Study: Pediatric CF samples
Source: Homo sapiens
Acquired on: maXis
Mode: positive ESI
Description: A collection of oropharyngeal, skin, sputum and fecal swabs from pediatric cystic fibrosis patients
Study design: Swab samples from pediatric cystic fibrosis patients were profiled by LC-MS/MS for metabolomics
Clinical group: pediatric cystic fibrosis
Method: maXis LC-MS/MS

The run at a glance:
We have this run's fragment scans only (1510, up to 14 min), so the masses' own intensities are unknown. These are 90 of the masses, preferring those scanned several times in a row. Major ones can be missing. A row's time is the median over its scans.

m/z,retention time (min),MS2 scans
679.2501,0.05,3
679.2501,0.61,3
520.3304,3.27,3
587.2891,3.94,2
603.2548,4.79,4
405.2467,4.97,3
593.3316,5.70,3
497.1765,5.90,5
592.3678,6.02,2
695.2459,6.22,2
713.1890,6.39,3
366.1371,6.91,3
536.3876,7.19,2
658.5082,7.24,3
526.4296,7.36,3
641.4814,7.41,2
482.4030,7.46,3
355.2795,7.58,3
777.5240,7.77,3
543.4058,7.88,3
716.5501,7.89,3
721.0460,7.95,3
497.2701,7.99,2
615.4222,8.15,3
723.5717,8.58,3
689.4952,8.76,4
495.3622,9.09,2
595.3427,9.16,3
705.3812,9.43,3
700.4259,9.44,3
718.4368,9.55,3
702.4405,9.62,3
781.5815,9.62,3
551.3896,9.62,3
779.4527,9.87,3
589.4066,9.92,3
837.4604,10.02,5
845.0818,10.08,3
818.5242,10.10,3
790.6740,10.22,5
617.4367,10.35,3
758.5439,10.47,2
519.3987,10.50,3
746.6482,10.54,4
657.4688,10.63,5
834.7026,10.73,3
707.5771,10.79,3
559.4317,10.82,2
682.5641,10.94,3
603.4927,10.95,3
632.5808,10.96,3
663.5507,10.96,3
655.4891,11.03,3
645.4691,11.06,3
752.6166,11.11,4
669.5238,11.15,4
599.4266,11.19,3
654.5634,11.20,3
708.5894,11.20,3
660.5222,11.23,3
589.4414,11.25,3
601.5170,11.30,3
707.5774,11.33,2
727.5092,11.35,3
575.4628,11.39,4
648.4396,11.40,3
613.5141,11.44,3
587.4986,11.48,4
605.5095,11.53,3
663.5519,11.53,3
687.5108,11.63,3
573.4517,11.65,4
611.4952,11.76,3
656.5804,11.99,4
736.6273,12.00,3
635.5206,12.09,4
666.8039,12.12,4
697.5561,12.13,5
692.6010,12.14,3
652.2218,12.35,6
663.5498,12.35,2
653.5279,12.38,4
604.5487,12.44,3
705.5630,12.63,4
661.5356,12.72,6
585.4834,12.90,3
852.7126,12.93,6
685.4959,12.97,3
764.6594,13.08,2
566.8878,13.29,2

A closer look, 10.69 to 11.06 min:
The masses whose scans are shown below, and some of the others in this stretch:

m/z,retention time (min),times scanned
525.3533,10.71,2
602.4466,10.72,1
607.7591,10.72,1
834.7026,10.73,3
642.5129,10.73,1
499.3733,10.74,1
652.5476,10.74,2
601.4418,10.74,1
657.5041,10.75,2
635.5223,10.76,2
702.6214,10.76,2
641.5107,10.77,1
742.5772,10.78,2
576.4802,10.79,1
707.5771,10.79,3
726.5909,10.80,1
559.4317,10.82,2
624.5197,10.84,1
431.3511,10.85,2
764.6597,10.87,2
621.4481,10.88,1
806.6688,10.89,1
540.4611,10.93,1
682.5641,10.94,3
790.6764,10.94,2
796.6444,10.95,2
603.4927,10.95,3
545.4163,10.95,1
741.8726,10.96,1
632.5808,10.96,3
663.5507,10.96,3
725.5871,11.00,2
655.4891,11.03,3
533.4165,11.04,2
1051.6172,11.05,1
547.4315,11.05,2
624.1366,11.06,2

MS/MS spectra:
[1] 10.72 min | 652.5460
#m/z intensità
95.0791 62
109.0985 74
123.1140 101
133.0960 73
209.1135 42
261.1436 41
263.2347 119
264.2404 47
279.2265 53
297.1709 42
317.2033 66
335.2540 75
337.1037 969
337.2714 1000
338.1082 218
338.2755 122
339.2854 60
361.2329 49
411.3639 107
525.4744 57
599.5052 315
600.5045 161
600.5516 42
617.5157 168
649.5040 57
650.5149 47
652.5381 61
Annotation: Best ion formula, uncertain: C39H74NO6+.

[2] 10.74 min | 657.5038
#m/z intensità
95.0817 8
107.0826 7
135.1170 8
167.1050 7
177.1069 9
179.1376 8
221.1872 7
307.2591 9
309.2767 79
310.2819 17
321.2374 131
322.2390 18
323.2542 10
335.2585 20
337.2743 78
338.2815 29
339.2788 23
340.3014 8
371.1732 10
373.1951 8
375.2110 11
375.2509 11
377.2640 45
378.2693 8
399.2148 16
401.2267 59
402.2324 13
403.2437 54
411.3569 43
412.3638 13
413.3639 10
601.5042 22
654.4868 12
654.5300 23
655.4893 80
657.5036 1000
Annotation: Best ion formula, uncertain: C39H70NaO6+. Estimated probability 0.68.
Peak formulas, by exact mass: 135.1170 C10H15+; 221.1872 C13H26NaO+; 307.2591 C18H36NaO2+; 321.2374 C18H34NaO3+; 323.2542 C18H36NaO3+; 335.2585 C21H35O3+; 337.2743 C21H37O3+; 377.2640 C21H38NaO4+; 401.2267 C22H34NaO5+; 403.2437 C22H36NaO5+; 411.3569 C27H48NaO+; 657.5036 C39H70NaO6+ precursor

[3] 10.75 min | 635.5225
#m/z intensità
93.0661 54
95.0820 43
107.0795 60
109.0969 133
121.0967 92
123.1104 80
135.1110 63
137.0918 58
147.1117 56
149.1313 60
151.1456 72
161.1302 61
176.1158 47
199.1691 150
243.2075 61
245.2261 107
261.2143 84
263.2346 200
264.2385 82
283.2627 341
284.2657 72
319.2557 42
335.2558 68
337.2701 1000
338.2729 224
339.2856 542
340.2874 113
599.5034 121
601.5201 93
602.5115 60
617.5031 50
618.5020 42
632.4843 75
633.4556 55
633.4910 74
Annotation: Likely formula C39H70O6 ([M+H]+, ion C39H71O6+). Some main peaks are unassigned, so the spectrum may be mixed.

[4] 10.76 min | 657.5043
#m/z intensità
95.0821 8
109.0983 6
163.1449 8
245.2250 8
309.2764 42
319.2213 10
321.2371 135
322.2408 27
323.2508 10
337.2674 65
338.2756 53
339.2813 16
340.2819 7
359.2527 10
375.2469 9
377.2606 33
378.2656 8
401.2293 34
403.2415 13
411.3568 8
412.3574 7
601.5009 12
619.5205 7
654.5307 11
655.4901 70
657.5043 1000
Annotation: Elutes with scan 3, and together they fit one molecule, C39H70O6, as [M+H]+ there and [M+Na]+ here. So this ion is probably C39H70NaO6+.

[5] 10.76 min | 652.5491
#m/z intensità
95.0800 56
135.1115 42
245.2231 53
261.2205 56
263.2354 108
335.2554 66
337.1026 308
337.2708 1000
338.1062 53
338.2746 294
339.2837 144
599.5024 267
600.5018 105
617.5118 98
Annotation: Comes out with scan 3, and together they fit one molecule, C39H70O6, as [M+H]+ there and [M+NH4]+ here. So this ion is probably C39H74NO6+.

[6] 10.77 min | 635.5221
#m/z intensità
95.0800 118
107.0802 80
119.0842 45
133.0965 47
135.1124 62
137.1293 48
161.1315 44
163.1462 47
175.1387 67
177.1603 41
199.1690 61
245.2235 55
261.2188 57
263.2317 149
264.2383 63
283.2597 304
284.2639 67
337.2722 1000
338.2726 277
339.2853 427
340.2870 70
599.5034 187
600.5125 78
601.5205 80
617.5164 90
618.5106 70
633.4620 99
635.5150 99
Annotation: Likely formula C39H70O6 ([M+H]+, ion C39H71O6+). Some main peaks are unassigned, so the spectrum may be mixed.

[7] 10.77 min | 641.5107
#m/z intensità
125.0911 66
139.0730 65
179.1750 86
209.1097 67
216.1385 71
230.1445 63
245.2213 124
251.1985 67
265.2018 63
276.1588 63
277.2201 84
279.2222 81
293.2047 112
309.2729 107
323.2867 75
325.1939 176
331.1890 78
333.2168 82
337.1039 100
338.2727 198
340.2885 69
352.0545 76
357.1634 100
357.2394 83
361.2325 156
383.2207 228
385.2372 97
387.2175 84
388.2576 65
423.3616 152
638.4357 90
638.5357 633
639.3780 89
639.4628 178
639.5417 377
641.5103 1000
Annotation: Best ion formula, uncertain: C39H70NaO5+. This ion alone may not settle the call. Some main peaks are unassigned, so the spectrum may be mixed.

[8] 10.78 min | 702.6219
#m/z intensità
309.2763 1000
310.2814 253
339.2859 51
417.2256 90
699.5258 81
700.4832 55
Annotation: Best ion formula, uncertain: C41H84NO7+. Estimated probability 0.55.
Peak formulas, by exact mass: 309.2763 C20H37O2+

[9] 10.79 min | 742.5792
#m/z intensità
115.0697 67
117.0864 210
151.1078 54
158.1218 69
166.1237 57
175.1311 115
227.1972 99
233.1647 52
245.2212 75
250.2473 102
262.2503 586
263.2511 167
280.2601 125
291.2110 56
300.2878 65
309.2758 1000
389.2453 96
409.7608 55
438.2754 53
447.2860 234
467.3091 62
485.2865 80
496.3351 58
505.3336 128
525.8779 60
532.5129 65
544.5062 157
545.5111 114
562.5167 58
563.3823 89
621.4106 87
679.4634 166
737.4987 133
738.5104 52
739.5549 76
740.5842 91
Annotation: The ion is C42H80NO9+.

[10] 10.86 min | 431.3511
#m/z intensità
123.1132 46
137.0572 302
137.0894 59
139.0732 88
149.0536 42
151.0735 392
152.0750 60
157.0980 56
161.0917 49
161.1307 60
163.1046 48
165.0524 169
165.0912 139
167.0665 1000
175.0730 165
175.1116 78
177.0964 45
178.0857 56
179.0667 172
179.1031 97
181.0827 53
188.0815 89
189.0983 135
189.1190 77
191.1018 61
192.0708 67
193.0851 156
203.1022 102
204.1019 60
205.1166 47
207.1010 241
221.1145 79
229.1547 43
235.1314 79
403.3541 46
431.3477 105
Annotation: Best ion formula, uncertain: C28H47O3+. Some main peaks are unassigned, so the spectrum may be mixed.

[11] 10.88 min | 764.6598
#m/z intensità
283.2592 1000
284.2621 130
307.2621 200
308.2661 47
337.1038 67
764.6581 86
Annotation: Best ion formula, uncertain: C43H90NO9+. A better scan would help confirm this. Some main peaks are unassigned, so the spectrum may be mixed.

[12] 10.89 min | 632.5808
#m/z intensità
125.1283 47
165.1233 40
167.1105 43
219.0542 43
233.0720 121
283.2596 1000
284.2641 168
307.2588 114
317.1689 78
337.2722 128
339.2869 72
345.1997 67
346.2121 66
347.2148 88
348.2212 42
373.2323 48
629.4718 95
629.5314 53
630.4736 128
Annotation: The ion is C37H78NO6+. A better scan would help confirm this. Some main peaks are unassigned, so the spectrum may be mixed.

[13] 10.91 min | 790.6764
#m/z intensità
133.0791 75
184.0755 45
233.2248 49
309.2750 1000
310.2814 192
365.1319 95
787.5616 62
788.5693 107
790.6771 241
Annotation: Tentatively the lipid SM 39:1;O2 (C44H89N2O6P, [M+NH4]+). Estimated probability 0.57.
Peak formulas, by exact mass: 184.0755 C12H10NO+; 233.2248 C17H29+; 790.6771 C44H93N3O6P+ precursor

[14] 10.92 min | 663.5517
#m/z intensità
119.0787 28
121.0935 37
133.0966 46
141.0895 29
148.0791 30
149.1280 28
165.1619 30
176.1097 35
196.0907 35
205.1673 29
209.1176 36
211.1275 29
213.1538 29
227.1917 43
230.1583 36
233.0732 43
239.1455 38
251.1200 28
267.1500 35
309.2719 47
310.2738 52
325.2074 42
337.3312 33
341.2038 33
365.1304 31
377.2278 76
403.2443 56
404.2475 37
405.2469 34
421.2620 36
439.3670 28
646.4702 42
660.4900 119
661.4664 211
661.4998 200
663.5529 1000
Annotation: Best ion formula, uncertain: C41H75O6+. A better scan would help confirm this.

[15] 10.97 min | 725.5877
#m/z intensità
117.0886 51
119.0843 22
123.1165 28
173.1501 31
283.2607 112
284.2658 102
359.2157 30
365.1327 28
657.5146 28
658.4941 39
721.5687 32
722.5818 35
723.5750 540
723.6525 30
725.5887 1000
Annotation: Best ion formula, uncertain: C41H82NaO8+. This ion alone may not settle the call.

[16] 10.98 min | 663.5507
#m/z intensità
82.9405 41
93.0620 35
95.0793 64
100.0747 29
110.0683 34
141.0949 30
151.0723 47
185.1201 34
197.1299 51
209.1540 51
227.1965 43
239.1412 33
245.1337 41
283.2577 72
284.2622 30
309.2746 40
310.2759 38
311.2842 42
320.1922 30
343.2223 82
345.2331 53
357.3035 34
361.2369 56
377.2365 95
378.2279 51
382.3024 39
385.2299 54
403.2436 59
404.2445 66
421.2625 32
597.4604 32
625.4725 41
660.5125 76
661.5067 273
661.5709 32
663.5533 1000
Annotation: Best ion formula, uncertain: C41H75O6+. A better scan would help confirm this.

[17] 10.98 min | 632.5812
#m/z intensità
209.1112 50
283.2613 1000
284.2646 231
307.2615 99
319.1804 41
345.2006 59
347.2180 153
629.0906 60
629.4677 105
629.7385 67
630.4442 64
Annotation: Likely formula C37H74O6 ([M+NH4]+, ion C37H78NO6+). A better scan would help confirm this. Estimated probability 0.91.
Candidates for C37H74O6 [M+NH4]+, with the chance of each: CCCCCCCCCCCCCCCC(=O)OCCOCCOCCOCCOCCCCCCCCCCCCC, p=0.45; something else, p=0.55
Peak formulas, by exact mass: 283.2613 C18H35O2+; 307.2615 C20H35O2+

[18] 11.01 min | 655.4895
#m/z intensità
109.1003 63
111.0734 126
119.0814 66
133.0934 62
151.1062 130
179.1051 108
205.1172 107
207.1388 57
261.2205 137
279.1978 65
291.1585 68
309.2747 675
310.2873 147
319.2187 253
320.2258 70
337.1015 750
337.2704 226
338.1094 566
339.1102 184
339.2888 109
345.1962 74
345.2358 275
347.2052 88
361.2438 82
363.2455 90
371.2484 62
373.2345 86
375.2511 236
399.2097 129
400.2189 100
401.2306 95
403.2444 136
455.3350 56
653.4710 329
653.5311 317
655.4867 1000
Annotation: Best ion formula, uncertain: C39H68NaO6+. This spectrum alone may not be enough to confirm it.

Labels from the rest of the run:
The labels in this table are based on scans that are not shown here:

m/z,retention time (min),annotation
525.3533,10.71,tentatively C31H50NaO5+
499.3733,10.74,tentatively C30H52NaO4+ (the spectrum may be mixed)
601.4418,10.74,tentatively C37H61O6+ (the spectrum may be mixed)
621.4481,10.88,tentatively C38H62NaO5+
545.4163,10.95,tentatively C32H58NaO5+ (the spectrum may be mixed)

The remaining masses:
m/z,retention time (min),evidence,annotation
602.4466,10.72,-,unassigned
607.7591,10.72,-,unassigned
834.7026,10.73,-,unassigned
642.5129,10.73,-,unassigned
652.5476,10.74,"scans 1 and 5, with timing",probably [M+NH4]+ of the molecule that gives 635.5223 (C39H70O6)
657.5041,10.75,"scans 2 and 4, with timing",probably [M+Na]+ of the molecule that gives 635.5223 (C39H70O6)
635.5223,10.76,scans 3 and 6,probably C39H70O6 [M+H]+ (the spectrum may be mixed)
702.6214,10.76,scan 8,tentatively C41H84NO7+
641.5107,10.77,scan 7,tentatively C39H70NaO5+ (the spectrum may be mixed)
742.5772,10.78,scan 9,probably C42H80NO9+
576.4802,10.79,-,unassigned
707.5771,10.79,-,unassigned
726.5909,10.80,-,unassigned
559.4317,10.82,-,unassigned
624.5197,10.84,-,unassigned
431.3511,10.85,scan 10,tentatively C28H47O3+ (the spectrum may be mixed)
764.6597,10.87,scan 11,tentatively C43H90NO9+ (the spectrum may be mixed)
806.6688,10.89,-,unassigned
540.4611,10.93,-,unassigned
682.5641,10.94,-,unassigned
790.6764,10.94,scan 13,"tentatively SM 39:1;O2, C44H89N2O6P [M+NH4]+"
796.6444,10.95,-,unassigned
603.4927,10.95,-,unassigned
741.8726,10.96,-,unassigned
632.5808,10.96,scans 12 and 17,probably C37H74O6 [M+NH4]+
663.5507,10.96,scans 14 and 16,tentatively C41H75O6+
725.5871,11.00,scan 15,tentatively C41H82NaO8+
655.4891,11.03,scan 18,tentatively C39H68NaO6+
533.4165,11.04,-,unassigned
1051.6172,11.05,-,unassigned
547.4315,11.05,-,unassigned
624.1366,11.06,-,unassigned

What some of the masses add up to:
- At 10.76 min, 3 masses probably come from one molecule, C39H70O6: 635.5223 [M+H]+, 657.5041 [M+Na]+ and 652.5476 [M+NH4]+.